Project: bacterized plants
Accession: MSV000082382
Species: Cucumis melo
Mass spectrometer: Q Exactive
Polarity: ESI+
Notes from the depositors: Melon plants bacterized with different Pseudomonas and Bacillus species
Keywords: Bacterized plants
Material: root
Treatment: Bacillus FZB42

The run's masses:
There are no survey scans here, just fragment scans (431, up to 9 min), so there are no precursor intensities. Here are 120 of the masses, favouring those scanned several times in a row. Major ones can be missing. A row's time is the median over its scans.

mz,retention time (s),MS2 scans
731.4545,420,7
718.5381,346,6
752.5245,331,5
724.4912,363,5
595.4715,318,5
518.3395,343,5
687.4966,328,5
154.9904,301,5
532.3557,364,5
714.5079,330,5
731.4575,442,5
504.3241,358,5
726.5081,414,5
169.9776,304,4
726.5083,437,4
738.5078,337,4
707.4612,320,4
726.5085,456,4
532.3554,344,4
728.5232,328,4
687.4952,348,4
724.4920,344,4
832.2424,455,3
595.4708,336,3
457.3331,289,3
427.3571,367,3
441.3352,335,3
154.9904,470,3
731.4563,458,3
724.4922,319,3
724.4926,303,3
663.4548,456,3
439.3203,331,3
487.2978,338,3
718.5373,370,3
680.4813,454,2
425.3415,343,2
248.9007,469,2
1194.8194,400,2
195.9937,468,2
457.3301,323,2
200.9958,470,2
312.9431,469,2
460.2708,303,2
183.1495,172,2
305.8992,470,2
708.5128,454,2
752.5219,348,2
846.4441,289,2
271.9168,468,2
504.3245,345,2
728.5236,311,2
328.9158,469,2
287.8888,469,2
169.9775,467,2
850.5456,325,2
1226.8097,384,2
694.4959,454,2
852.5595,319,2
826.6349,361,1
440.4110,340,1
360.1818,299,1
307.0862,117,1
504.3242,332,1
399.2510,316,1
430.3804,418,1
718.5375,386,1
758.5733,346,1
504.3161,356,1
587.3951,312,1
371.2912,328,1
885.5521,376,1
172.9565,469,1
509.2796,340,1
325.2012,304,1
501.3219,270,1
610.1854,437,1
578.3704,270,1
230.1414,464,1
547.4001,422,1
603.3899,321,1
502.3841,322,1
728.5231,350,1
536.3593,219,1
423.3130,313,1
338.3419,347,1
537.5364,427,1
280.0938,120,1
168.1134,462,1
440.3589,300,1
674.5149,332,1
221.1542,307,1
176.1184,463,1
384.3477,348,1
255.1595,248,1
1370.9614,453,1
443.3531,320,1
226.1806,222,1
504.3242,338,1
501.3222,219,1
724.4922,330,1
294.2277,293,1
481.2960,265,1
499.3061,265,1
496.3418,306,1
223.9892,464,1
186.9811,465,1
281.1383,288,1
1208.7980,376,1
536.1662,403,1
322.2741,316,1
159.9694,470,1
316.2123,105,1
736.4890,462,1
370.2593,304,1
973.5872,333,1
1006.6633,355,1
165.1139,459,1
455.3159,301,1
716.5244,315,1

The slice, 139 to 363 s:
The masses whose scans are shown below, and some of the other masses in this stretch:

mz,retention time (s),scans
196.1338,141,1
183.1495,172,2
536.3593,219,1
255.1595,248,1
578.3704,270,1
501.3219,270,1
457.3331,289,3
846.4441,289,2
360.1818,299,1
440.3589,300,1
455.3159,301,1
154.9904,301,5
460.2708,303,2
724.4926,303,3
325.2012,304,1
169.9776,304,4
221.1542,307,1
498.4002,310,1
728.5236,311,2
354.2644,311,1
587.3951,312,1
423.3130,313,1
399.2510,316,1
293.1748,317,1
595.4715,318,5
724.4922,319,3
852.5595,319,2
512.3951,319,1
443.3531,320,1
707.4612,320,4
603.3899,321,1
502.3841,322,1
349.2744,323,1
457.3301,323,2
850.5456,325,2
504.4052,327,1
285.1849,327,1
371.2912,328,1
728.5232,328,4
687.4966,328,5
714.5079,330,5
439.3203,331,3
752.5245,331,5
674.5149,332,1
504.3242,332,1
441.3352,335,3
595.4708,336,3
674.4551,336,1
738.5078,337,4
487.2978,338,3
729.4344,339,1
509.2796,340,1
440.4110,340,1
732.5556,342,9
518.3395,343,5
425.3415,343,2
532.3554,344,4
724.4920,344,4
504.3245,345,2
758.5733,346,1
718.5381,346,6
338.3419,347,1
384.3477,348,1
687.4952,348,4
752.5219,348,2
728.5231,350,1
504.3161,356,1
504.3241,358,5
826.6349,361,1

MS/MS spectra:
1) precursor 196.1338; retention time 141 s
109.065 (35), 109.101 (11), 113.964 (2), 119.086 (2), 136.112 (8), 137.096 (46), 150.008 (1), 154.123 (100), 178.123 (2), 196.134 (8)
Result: Composition C11H18NO2+; not identified further. Estimated probability 1.00.
Peaks:
  109.065: C7H9O+
  109.101: C8H13+
  136.112: C9H14N+
  137.096: C9H13O+
  154.123: C9H16NO+
  196.134: precursor

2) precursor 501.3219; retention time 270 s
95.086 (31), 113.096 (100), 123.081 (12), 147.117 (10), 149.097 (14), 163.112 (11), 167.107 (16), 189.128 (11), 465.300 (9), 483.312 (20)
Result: Composition C30H45O6+; not identified further. Estimated probability 1.00.
Peaks:
  95.086: C7H11+
  113.096: C7H13O+
  123.081: C8H11O+
  147.117: C11H15+
  149.097: C10H13O+
  163.112: C11H15O+
  167.107: C10H15O2+
  189.128: C13H17O+
  465.300: C30H41O4+
  483.312: C30H43O5+

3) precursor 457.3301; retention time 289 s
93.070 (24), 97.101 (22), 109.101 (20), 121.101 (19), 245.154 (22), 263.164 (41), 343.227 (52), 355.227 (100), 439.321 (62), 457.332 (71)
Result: Composition C29H45O4+; not identified further. Estimated probability 0.99.
Peaks:
  93.070: C7H9+
  97.101: C7H13+
  109.101: C8H13+
  121.101: C9H13+
  245.154: C16H21O2+
  263.164: C16H23O3+
  343.227: C22H31O3+
  355.227: C23H31O3+
  439.321: C29H43O3+
  457.332: precursor

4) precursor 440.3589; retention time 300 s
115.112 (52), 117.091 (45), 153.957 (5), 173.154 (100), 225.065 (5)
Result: Likely formula C22H46O7 ([M+NH4]+, ion C22H50NO7+). Estimated probability 0.98. Likely class: Organooxygen compounds.
Chance of each structure for C22H46O7 [M+NH4]+:
  CCCCOCC(C)OCC(C)OCC(C)OCC(C)OCC(C)OCC(C)O, p=0.42
  CCCCOC(C)COC(C)COC(C)COC(C)COC(C)COC(C)CO, p=0.18
  CC(C)COC(C)COC(C)COC(C)COC(C)COC(C)COC(C)CO, p=0.09
  not listed, p=0.31
Peaks:
  115.112: C7H15O+
  117.091: C6H13O2+
  173.154: C10H21O2+

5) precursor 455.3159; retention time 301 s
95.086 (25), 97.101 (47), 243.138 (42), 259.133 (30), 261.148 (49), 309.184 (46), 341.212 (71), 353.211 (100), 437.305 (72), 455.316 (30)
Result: Composition C29H43O4+; not identified further. Estimated probability 0.99.
Peaks:
  95.086: C7H11+
  97.101: C7H13+
  243.138: C16H19O2+
  259.133: C16H19O3+
  261.148: C16H21O3+
  341.212: C22H29O3+
  353.211: C23H29O3+
  437.305: C29H41O3+
  455.316: precursor

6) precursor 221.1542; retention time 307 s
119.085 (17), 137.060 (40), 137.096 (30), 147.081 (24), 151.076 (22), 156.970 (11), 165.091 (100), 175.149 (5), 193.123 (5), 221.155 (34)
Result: Composition C14H21O2+; not identified further. Estimated probability 1.00.
Peaks:
  119.085: C9H11+
  137.060: C8H9O2+
  137.096: C9H13O+
  147.081: C10H11O+
  151.076: C9H11O2+
  165.091: C10H13O2+
  175.149: C13H19+
  193.123: C12H17O2+
  221.155: precursor

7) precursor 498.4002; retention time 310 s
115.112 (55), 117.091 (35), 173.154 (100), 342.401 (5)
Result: Likely formula C25H52O8 ([M+NH4]+, ion C25H56NO8+). Estimated probability 0.98.
Peaks:
  115.112: C7H15O+
  117.091: C6H13O2+
  173.154: C10H21O2+

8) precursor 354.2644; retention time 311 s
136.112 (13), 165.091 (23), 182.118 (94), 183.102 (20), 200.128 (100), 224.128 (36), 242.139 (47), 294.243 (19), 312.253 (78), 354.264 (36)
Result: Composition C20H36NO4+; not identified further. Estimated probability 1.00.
Peaks:
  136.112: C9H14N+
  165.091: C10H13O2+
  182.118: C10H16NO2+
  183.102: C10H15O3+
  200.128: C10H18NO3+
  224.128: C12H18NO3+
  242.139: C12H20NO4+
  294.243: C18H32NO2+
  312.253: C18H34NO3+
  354.264: precursor

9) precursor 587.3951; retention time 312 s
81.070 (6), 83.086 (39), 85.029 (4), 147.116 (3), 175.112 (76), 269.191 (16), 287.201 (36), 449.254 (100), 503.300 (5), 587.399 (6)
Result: Composition C35H55O7+; not identified further. Estimated probability 0.94.
Peaks:
  81.070: C6H9+
  83.086: C6H11+
  175.112: C12H15O+
  269.191: C19H25O+
  287.201: C19H27O2+
  449.254: C25H37O7+
  503.300: C29H43O7+
  587.399: precursor

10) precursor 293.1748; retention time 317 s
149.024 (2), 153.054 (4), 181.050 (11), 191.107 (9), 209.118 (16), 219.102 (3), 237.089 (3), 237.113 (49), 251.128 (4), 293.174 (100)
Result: Likely formula C17H24O4 ([M+H]+, ion C17H25O4+). Estimated probability 0.81.
Peaks:
  149.024: C8H5O3+
  153.054: C8H9O3+
  181.050: C9H9O4+
  191.107: C12H15O2+
  209.118: C12H17O3+
  219.102: C13H15O3+
  237.113: C13H17O4+
  251.128: C14H19O4+
  293.174: precursor

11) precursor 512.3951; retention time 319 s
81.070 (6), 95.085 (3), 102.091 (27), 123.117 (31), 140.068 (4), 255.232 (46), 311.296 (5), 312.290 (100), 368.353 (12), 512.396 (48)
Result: Ion formula probably C29H54NO6+. Estimated probability 0.77.
Peaks:
  81.070: C6H9+
  102.091: C5H12NO+
  123.117: C9H15+
  255.232: C16H31O2+
  311.296: C20H39O2+
  312.290: C19H38NO2+
  368.353: C23H46NO2+
  512.396: precursor

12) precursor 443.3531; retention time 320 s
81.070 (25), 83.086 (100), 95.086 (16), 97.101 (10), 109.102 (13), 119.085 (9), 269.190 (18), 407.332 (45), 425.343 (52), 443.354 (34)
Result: Composition C29H47O3+; not identified further. Estimated probability 0.99. Likely class: Steroids and steroid derivatives.
Chance of each structure for C29H46O3 [M+H]+:
  7-dehydroporiferasterol peroxide, CCC(C=CC(C)C1CCC2C1(C)CCC1C23C=CC2(CC(O)CCC12C)OO3)C(C)C, p=0.10
  not listed, p=0.90
Peaks:
  81.070: C6H9+
  83.086: C6H11+
  95.086: C7H11+
  97.101: C7H13+
  109.102: C8H13+
  119.085: C9H11+
  269.190: C19H25O+
  407.332: C29H43O+
  425.343: C29H45O2+
  443.354: precursor

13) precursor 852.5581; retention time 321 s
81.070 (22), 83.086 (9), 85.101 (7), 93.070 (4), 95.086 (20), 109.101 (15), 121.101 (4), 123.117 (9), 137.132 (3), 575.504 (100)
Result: Fragments are those of a phosphatidylinositol. Mass fits PI 34:2, C43H79O13P, as [M+NH4]+.
Peaks:
  81.070: C6H9+
  83.086: C6H11+
  85.101: C6H13+
  93.070: C7H9+
  95.086: C7H11+
  109.101: C8H13+
  121.101: C9H13+
  123.117: C9H15+
  575.504: C37H67O4+

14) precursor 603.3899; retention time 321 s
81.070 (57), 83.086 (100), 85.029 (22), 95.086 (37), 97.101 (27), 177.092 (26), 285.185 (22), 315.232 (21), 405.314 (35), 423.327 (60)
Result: Composition C35H55O8+; not identified further. Estimated probability 0.99.
Peaks:
  81.070: C6H9+
  83.086: C6H11+
  85.029: C4H5O2+
  95.086: C7H11+
  97.101: C7H13+
  177.092: C11H13O2+
  285.185: C19H25O2+
  315.232: C21H31O2+
  405.314: C29H41O+
  423.327: C29H43O2+

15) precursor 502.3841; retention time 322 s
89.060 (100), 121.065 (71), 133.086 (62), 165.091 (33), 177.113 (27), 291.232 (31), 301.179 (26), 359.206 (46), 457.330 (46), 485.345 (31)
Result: By mass alone: 121.065 C8H9O+, 89.060 C4H9O2+. Often a marker: 89.060 (polyethylene glycol unit); isomers are possible.

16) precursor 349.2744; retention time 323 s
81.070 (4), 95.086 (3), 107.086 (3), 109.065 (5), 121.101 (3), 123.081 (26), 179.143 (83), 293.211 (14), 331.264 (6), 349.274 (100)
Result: Composition C22H37O3+; not identified further. Estimated probability 0.99.
Peaks:
  81.070: C6H9+
  95.086: C7H11+
  109.065: C7H9O+
  123.081: C8H11O+
  179.143: C12H19O+
  293.211: C18H29O3+
  331.264: C22H35O2+
  349.274: precursor

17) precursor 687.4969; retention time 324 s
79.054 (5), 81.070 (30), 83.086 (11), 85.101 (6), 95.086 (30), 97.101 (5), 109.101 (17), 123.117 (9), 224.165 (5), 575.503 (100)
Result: Likely formula C38H71O8P ([M+H]+, ion C38H72O8P+). Estimated probability 0.99. Likely class: Glycerophospholipids.
Peaks:
  79.054: C6H7+
  81.070: C6H9+
  83.086: C6H11+
  85.101: C6H13+
  95.086: C7H11+
  97.101: C7H13+
  109.101: C8H13+
  123.117: C9H15+
  575.503: C37H67O4+

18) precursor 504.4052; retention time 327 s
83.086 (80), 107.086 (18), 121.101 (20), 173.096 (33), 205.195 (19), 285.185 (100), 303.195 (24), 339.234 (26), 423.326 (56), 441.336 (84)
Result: Candidate ion formulas, none certain: C31H54NO4+ 0.58. If C31H54NO4+: peaks explained: 441.336 C29H45O3+, 423.326 C29H43O2+, 303.195 C19H27O3+, 205.195 C15H25+, 173.096 C12H13O+, 121.101 C9H13+, 107.086 C8H11+, 83.086 C6H11+.

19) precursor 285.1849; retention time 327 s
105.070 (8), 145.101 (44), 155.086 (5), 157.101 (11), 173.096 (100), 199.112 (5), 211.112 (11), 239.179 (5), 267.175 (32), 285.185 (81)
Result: Composition C19H25O2+; not identified further. Estimated probability 1.00.
Peaks:
  105.070: C8H9+
  145.101: C11H13+
  155.086: C12H11+
  157.101: C12H13+
  173.096: C12H13O+
  199.112: C14H15O+
  211.112: C15H15O+
  239.179: C18H23+
  267.175: C19H23O+
  285.185: precursor

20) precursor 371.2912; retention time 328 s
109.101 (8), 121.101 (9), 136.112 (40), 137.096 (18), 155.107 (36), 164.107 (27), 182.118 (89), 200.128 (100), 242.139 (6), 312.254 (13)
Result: Composition C20H39N2O4+; not identified further. Estimated probability 1.00. Likely class: Fatty Acyls.
Peaks:
  109.101: C8H13+
  121.101: C9H13+
  136.112: C9H14N+
  137.096: C9H13O+
  155.107: C9H15O2+
  164.107: C10H14NO+
  182.118: C10H16NO2+
  200.128: C10H18NO3+
  242.139: C12H20NO4+
  312.254: C18H34NO3+

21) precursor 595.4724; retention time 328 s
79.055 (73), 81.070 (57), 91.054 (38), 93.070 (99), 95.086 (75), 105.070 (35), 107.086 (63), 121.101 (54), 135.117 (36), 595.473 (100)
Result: Composition C39H63O4+; not identified further. Estimated probability 1.00. Likely class: Glycerolipids.
Peaks:
  79.055: C6H7+
  81.070: C6H9+
  91.054: C7H7+
  93.070: C7H9+
  95.086: C7H11+
  105.070: C8H9+
  107.086: C8H11+
  121.101: C9H13+
  135.117: C10H15+
  595.473: precursor

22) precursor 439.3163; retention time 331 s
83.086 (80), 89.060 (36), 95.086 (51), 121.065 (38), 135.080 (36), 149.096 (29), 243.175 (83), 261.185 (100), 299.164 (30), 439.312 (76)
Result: By mass alone: 149.096 C10H13O+, 121.065 C8H9O+, 95.086 C7H11+, 89.060 C4H9O2+, 83.086 C6H11+. Often a marker: 89.060 (polyethylene glycol unit); isomers are possible.

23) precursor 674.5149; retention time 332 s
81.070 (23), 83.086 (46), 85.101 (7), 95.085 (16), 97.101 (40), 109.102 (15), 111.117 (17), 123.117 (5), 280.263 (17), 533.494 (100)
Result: Likely formula C37H72NO7P ([M+H]+, ion C37H73NO7P+). Estimated probability 0.92. Likely class: Glycerophospholipids.
Peaks:
  81.070: C6H9+
  83.086: C6H11+
  85.101: C6H13+
  95.085: C7H11+
  97.101: C7H13+
  109.102: C8H13+
  111.117: C8H15+
  123.117: C9H15+
  280.263: C18H34NO+
  533.494: C35H65O3+

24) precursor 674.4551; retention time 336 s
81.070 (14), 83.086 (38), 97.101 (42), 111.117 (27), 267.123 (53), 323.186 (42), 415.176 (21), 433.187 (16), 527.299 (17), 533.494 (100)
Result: By mass alone: 111.117 C8H15+, 97.101 C7H13+, 83.086 C6H11+, 81.070 C6H9+.

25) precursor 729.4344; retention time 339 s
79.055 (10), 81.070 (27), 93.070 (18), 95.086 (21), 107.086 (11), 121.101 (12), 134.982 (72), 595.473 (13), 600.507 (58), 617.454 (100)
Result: By mass alone: 121.101 C9H13+, 107.086 C8H11+, 95.086 C7H11+, 93.070 C7H9+, 81.070 C6H9+, 79.055 C6H7+.

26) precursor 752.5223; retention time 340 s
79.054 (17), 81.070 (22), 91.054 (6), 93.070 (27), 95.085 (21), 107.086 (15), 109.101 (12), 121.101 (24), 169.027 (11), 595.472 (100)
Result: [M+NH4]+ of C42H71O8P; a weak lead is CCC=CCC=CCC=CCC=CCCCCC(=O)OC(COC(=O)CCCCCCCC=CCC=CCCCCCC)COP(=O)(O)OCC or something close to it. Estimated probability 0.52.
Peaks:
  79.054: C6H7+
  81.070: C6H9+
  91.054: C7H7+
  93.070: C7H9+
  95.085: C7H11+
  107.086: C8H11+
  109.101: C8H13+
  121.101: C9H13+
  169.027: C4H10O5P+

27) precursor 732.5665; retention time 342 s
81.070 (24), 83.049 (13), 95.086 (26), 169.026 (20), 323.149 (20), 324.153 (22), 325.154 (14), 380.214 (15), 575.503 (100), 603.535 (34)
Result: By mass alone: 95.086 C7H11+, 83.049 C5H7O+, 81.070 C6H9+.

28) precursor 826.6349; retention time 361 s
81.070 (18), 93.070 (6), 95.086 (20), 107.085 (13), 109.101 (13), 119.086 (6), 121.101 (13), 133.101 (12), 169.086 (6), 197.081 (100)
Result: By mass alone: 133.101 C10H13+, 121.101 C9H13+, 119.086 C9H11+, 109.101 C8H13+, 107.085 C8H11+, 95.086 C7H11+, 93.070 C7H9+, 81.070 C6H9+.

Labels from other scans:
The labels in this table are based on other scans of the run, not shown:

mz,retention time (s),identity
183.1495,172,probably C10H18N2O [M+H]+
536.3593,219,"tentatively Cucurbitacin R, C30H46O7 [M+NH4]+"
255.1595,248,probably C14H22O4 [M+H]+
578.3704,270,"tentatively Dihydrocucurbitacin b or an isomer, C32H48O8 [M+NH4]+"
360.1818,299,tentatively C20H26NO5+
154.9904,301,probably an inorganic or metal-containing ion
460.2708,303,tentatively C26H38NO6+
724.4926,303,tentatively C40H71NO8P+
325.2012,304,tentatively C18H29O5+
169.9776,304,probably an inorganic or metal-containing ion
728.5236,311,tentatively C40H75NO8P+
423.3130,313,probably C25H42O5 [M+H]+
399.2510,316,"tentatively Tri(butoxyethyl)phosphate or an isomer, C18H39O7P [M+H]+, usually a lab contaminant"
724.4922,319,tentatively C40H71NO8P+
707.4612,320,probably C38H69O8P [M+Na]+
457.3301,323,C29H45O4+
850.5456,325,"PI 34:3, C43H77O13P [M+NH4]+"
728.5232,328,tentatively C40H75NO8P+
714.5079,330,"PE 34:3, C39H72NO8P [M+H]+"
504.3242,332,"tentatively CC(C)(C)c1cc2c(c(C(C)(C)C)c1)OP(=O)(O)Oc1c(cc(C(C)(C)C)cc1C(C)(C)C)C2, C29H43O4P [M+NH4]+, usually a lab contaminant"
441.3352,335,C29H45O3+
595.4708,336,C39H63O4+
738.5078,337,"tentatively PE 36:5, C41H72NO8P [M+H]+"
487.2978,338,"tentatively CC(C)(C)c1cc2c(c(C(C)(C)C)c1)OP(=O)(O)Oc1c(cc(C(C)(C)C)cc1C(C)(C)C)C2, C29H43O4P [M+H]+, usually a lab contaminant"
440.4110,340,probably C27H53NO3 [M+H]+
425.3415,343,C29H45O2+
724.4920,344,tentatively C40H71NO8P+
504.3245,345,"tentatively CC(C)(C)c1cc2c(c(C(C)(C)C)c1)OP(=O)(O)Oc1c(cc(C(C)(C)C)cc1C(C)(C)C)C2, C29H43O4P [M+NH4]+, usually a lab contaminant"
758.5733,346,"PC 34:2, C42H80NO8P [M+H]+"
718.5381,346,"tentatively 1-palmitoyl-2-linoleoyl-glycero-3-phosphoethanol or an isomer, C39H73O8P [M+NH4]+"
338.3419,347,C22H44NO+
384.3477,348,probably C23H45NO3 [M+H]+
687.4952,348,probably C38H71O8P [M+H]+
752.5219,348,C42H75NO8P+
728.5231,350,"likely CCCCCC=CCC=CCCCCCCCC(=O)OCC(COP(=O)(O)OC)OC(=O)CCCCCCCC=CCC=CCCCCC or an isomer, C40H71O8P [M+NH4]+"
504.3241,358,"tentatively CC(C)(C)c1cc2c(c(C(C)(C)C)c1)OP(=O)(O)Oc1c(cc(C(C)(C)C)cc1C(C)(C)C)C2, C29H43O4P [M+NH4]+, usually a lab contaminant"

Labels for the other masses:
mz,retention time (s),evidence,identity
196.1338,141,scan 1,C11H18NO2+
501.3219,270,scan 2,C30H45O6+
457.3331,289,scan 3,C29H45O4+
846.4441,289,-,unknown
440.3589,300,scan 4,probably C22H46O7 [M+NH4]+
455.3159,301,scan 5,C29H43O4+
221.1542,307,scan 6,C14H21O2+
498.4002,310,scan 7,probably C25H52O8 [M+NH4]+
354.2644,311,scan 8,C20H36NO4+
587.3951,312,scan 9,C35H55O7+
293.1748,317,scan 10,probably C17H24O4 [M+H]+
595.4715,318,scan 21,C39H63O4+
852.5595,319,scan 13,"PI 34:2, C43H79O13P [M+NH4]+"
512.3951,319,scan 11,tentatively C29H54NO6+
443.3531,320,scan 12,C29H47O3+
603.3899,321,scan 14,C35H55O8+
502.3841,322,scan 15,unknown
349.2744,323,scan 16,C22H37O3+
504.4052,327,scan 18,unknown
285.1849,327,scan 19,C19H25O2+
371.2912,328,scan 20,C20H39N2O4+
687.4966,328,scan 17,probably C38H71O8P [M+H]+
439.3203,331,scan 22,unknown
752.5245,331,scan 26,"tentatively CCC=CCC=CCC=CCC=CCCCCC(=O)OC(COC(=O)CCCCCCCC=CCC=CCCCCCC)COP(=O)(O)OCC or an isomer, C42H71O8P [M+NH4]+"
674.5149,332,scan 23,probably C37H72NO7P [M+H]+
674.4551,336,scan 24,unknown
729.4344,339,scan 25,unknown
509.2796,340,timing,"probably [M+Na]+ of the molecule that gives 487.2978 (C29H43O4P), usually a lab contaminant"
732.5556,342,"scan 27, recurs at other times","unknown (perhaps background, or a peak's tail)"
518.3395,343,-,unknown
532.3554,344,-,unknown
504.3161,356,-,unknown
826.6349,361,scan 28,unknown

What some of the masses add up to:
- At 338 s, 2 masses probably come from one molecule, tentatively CC(C)(C)c1cc2c(c(C(C)(C)C)c1)OP(=O)(O)Oc1c(cc(C(C)(C)C)cc1C(C)(C)C)C2 (C29H43O4P), usually a lab contaminant: 487.2978 [M+H]+ and 509.2796 [M+Na]+.